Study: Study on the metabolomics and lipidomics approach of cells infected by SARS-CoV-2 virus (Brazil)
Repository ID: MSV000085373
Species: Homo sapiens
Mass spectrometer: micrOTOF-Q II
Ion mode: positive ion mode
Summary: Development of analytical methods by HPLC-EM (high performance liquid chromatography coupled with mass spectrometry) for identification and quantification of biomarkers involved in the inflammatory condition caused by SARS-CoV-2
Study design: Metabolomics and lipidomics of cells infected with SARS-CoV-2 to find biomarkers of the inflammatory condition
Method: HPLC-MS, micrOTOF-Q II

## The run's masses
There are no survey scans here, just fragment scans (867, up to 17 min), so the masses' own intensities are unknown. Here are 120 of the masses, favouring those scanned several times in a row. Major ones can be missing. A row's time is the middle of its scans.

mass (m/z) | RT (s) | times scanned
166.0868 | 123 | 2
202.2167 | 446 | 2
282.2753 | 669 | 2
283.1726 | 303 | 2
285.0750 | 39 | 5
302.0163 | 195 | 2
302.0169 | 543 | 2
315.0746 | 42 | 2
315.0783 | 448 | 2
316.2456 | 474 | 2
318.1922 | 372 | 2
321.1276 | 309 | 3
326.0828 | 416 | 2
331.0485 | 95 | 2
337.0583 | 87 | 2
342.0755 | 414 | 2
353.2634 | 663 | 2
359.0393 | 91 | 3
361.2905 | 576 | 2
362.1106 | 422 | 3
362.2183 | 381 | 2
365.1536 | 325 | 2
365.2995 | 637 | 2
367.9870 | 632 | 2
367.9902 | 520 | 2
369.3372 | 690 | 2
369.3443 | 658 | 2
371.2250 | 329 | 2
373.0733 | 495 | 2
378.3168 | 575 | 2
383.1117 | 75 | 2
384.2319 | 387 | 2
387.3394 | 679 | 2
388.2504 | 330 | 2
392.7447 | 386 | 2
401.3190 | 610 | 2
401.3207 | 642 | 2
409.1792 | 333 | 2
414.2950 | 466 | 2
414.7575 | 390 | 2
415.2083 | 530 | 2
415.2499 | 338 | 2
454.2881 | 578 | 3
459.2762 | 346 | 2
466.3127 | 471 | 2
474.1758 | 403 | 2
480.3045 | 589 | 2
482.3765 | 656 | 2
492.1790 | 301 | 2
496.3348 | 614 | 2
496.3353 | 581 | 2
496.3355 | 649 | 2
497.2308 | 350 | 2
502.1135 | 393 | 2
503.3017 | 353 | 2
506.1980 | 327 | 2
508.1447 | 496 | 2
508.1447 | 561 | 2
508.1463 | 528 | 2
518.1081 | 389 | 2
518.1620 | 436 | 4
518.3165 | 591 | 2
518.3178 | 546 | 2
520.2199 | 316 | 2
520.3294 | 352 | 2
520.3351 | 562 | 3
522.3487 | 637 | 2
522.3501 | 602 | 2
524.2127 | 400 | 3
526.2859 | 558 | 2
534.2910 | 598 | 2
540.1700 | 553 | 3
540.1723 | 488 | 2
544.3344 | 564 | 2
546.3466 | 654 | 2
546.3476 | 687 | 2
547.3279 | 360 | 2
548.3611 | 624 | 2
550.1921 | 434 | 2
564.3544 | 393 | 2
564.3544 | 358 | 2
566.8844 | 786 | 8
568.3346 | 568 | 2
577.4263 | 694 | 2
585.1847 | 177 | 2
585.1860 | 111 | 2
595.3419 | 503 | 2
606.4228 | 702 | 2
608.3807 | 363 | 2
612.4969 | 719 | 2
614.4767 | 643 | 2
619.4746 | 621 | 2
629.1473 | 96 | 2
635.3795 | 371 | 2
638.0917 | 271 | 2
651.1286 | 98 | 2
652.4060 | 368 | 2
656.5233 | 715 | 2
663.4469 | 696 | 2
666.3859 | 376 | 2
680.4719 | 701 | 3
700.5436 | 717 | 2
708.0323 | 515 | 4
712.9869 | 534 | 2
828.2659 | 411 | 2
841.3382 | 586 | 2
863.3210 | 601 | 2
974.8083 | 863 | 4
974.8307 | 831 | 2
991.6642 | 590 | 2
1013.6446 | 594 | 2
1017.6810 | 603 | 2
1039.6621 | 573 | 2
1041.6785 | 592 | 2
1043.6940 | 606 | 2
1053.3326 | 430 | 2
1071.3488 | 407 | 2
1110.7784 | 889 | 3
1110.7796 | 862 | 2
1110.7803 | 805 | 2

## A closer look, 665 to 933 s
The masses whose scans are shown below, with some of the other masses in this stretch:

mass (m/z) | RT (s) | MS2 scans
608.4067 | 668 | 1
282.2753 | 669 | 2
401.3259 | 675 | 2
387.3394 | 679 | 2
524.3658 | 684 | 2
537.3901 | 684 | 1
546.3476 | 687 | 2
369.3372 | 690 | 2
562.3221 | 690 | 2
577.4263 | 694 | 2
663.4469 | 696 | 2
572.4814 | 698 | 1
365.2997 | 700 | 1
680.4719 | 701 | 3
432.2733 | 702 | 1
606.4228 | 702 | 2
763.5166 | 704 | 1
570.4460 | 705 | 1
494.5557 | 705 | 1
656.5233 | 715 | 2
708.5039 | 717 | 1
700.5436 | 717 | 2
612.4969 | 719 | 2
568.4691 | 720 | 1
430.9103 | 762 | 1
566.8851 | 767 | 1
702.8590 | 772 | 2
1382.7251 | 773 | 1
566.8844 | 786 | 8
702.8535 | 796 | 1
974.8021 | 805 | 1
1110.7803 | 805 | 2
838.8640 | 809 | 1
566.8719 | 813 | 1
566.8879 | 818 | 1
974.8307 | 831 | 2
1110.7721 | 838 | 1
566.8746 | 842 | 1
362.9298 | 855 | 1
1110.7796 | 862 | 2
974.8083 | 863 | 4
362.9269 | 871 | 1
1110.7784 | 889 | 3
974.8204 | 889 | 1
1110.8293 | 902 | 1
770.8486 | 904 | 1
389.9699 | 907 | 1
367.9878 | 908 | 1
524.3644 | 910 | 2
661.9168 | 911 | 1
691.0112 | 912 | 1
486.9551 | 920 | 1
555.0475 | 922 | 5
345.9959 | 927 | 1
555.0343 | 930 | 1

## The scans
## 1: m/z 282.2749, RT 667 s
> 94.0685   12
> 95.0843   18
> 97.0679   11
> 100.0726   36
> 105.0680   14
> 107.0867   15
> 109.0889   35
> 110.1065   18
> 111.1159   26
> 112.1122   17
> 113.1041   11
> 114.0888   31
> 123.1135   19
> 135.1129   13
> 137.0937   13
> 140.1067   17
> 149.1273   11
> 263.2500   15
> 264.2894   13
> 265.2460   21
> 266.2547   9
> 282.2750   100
No confident match or formula.

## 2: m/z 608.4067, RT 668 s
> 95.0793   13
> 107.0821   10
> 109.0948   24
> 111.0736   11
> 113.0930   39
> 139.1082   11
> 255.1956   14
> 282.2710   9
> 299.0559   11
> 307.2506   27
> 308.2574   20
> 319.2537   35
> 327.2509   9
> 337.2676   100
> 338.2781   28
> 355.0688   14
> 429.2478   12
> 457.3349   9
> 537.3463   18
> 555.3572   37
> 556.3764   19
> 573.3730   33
Losses from the precursor: H2O + NH3 to 573.3730.

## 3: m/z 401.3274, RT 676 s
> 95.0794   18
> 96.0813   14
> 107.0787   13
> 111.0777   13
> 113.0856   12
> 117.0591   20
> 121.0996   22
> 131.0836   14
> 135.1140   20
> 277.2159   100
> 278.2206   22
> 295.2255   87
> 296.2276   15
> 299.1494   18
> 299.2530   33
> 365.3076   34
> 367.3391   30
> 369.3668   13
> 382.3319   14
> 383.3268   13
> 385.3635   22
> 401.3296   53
Losses from the precursor: H2S to 367.3391, 2 H2O to 365.3076. Fragments with one fitting formula: 96.0813 C6H10N+.

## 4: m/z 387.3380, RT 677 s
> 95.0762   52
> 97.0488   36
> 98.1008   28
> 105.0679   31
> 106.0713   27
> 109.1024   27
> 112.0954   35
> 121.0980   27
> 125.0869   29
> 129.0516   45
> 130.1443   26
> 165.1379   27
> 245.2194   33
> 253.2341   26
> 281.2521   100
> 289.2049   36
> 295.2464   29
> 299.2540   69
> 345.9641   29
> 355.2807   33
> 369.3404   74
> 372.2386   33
Fragments with one fitting formula: 165.1379 C10H17N2+.

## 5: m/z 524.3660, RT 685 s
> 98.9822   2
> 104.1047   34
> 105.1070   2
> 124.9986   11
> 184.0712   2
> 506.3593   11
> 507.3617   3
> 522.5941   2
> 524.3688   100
Composition C26H55NO7P+; not identified further.

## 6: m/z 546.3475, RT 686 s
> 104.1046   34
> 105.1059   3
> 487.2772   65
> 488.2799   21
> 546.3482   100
A weak lead: LPC 18:0, C26H54NO7P, [M+Na]+. A better scan would help confirm this.
Fragment ions: 487.2772 = C23H45NaO7P+; 546.3482 = C26H54NNaO7P+ (precursor)

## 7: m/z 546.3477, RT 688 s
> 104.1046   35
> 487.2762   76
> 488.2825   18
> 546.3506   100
A weak lead: LPC 18:0, C26H54NO7P, [M+Na]+.
Fragment ions: 487.2762 = C23H45NaO7P+; 546.3506 = C26H54NNaO7P+ (precursor)

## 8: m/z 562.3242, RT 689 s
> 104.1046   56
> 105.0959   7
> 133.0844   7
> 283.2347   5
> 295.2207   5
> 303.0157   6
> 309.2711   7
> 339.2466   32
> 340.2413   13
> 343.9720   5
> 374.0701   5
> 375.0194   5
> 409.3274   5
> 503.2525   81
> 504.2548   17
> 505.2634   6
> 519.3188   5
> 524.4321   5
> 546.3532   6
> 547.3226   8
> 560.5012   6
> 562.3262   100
Comes out with scan 6, and together they fit one molecule, C26H54NO7P, as [M+Na]+ there and [M+K]+ here. The ion is then C26H54KNO7P+.

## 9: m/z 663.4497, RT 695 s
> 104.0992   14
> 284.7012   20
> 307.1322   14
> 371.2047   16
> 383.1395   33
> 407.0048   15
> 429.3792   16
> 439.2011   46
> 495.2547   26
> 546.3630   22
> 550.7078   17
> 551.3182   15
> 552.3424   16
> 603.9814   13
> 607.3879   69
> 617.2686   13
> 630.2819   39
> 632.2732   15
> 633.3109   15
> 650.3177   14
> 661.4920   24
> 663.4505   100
Ion C42H64O4P+, likely [M+H]+ of C42H63O4P; structure open.

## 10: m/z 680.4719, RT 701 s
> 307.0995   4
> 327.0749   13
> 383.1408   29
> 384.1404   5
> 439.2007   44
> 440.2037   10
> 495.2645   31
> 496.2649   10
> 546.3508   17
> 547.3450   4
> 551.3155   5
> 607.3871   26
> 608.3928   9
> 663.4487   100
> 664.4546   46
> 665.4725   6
Elutes with scan 9, and together they fit one molecule, C42H63O4P, as [M+H]+ there and [M+NH4]+ here. [M+NH4]+ of C42H63O4P, probably Tris(2,4-di-tert-butylphenyl)phosphate, CC(C)(C)c1ccc(OP(=O)(Oc2ccc(C(C)(C)C)cc2C(C)(C)C)Oc2ccc(C(C)(C)C)cc2C(C)(C)C)c(C(C)(C)C)c1. Likely class: Organic phosphoric acids and derivatives.
Structure candidates for C42H63O4P [M+NH4]+, most likely first: 81% Tris(2,4-di-tert-butylphenyl)phosphate, CC(C)(C)c1ccc(OP(=O)(Oc2ccc(C(C)(C)C)cc2C(C)(C)C)Oc2ccc(C(C)(C)C)cc2C(C)(C)C)c(C(C)(C)C)c1; 19% other
Fragment ions: 327.0749 = C18H16O4P+; 383.1408 = C22H24O4P+; 439.2007 = C26H32O4P+; 495.2645 = C30H40O4P+; 607.3871 = C38H56O4P+; 663.4487 = C42H64O4P+

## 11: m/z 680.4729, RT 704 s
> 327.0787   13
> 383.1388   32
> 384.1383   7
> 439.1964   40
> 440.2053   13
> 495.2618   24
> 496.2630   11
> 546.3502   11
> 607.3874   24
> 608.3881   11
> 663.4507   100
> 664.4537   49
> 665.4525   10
Elutes with scan 9, and the two masses fit one molecule, C42H63O4P, as [M+H]+ there and [M+NH4]+ here. [M+NH4]+ of C42H63O4P, probably Tris(2,4-di-tert-butylphenyl)phosphate, CC(C)(C)c1ccc(OP(=O)(Oc2ccc(C(C)(C)C)cc2C(C)(C)C)Oc2ccc(C(C)(C)C)cc2C(C)(C)C)c(C(C)(C)C)c1. Likely class: Organic phosphoric acids and derivatives.
Structure candidates for C42H63O4P [M+NH4]+, most likely first: 73% Tris(2,4-di-tert-butylphenyl)phosphate, CC(C)(C)c1ccc(OP(=O)(Oc2ccc(C(C)(C)C)cc2C(C)(C)C)Oc2ccc(C(C)(C)C)cc2C(C)(C)C)c(C(C)(C)C)c1; 27% other
Fragment ions: 383.1388 = C22H24O4P+; 495.2618 = C30H40O4P+; 607.3874 = C38H56O4P+; 663.4507 = C42H64O4P+

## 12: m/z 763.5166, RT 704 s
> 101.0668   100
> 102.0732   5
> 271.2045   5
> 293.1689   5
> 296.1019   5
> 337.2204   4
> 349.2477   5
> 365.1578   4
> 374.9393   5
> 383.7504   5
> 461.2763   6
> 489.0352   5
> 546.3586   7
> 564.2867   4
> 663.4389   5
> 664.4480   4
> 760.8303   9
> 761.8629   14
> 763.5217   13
Best ion formula, uncertain: C42H77NaO8P+. Another ion of the same compound would help confirm this. Some main peaks are unassigned, so the spectrum may be mixed.

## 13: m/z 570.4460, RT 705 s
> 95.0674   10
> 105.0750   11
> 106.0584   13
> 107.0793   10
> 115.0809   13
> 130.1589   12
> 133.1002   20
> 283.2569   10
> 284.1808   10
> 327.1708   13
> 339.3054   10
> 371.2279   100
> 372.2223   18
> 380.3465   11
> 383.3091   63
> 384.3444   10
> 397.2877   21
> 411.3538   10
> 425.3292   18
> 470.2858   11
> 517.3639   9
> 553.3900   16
Fragments with one fitting formula: 133.1002 C10H13+, 130.1589 C8H20N+.

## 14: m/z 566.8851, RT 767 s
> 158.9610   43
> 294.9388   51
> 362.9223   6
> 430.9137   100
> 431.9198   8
Likely salt cluster ion.

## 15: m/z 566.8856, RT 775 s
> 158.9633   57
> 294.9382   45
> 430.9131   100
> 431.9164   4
Likely salt cluster ion.

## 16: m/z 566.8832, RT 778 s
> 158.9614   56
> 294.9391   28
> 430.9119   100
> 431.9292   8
Likely inorganic or metal-containing ion.

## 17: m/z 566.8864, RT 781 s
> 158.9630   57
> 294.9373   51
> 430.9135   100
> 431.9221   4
Likely salt cluster ion.

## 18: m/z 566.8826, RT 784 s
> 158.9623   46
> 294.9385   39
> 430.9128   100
Likely inorganic or metal-containing ion.

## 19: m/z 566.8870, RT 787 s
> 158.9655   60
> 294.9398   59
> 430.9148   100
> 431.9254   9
Likely salt cluster ion.

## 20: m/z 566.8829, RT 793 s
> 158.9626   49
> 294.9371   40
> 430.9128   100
Likely inorganic or metal-containing ion.

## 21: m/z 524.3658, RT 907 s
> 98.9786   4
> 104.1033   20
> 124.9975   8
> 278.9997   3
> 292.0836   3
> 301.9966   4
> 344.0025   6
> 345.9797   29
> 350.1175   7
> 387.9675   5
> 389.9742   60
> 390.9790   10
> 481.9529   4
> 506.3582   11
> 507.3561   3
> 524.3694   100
Best ion formula, uncertain: C26H55NO7P+.

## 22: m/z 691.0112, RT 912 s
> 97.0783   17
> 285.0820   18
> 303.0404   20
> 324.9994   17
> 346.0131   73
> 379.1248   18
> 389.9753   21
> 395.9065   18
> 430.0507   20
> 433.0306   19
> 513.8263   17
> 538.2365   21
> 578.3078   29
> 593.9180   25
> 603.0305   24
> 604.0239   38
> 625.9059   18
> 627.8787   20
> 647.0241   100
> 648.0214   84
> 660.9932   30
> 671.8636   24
Losses from the precursor: CO2 to 647.0241.

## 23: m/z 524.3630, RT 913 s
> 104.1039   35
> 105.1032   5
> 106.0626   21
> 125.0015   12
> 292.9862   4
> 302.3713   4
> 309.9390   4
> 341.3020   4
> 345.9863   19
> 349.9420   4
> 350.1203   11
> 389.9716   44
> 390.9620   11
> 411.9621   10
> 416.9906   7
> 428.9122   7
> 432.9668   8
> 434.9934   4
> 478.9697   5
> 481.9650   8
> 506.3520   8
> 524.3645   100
Best ion formula, uncertain: C26H55NO7P+. A better scan would help confirm this.

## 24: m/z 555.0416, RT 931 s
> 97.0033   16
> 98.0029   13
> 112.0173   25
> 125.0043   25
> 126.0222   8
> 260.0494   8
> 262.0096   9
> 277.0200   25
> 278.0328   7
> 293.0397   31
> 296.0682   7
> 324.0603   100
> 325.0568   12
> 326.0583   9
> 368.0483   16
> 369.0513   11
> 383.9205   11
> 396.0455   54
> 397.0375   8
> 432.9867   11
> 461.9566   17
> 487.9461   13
Best ion formula, uncertain: C19H19N6O8S3+. A better scan would help confirm this.
Fragment ions: 97.0033 = C3HN2O2+; 125.0043 = C6H5OS+; 126.0222 = C2H8NO3S+; 296.0682 = C12H14N3O4S+; 432.9867 = C16H9N4O7S2+

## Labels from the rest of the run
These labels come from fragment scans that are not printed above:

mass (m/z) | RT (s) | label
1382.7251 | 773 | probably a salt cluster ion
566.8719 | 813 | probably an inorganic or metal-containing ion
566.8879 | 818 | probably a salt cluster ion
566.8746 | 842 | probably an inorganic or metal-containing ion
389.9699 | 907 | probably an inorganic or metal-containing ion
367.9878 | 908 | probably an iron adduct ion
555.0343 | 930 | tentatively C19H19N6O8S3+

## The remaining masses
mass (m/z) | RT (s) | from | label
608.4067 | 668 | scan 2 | unknown
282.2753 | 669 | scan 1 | unknown
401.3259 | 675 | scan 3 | unknown
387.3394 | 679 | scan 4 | unknown
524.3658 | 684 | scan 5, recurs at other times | probably C26H55NO7P+ (perhaps background, or a peak's tail)
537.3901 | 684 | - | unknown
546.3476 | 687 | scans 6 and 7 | tentatively LPC 18:0, C26H54NO7P [M+Na]+
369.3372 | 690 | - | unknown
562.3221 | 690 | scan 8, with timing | probably [M+K]+ of the molecule that gives 546.3476 (tentatively LPC 18:0)
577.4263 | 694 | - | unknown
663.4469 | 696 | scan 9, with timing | probably [M+H]+ of the molecule that gives 680.4719 (likely Tris(2,4-di-tert-butylphenyl)phosphate), usually a lab contaminant
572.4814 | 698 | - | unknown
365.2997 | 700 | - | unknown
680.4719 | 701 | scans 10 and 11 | likely Tris(2,4-di-tert-butylphenyl)phosphate, C42H63O4P [M+NH4]+, usually a lab contaminant
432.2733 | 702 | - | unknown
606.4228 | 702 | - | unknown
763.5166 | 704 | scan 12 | tentatively C42H77NaO8P+ (the spectrum may be mixed)
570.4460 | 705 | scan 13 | unknown
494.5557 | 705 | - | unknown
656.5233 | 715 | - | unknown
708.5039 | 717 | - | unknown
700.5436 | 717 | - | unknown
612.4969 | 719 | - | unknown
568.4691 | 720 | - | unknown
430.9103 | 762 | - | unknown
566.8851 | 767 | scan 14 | probably a salt cluster ion
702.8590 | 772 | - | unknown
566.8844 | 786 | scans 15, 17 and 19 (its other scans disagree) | probably a salt cluster ion
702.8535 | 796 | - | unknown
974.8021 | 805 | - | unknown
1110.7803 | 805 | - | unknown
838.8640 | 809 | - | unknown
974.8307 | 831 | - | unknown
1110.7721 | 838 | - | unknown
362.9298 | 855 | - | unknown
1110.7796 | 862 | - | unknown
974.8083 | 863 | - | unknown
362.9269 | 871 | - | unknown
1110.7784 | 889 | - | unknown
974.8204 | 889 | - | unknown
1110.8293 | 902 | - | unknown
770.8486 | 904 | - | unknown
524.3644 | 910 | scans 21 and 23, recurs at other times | tentatively C26H55NO7P+ (perhaps background, or a peak's tail)
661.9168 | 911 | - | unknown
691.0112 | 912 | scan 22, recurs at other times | unknown (perhaps background, or a peak's tail)
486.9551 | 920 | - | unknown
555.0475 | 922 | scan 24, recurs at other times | tentatively C19H19N6O8S3+ (perhaps background, or a peak's tail)
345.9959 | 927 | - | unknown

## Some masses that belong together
- At 687 s, 2 masses probably come from one molecule, tentatively LPC 18:0 (C26H54NO7P): 546.3476 [M+Na]+ and 562.3221 [M+K]+.
- At 701 s, 2 masses probably come from one molecule, likely Tris(2,4-di-tert-butylphenyl)phosphate (C42H63O4P), usually a lab contaminant: 680.4719 [M+NH4]+ and 663.4469 [M+H]+.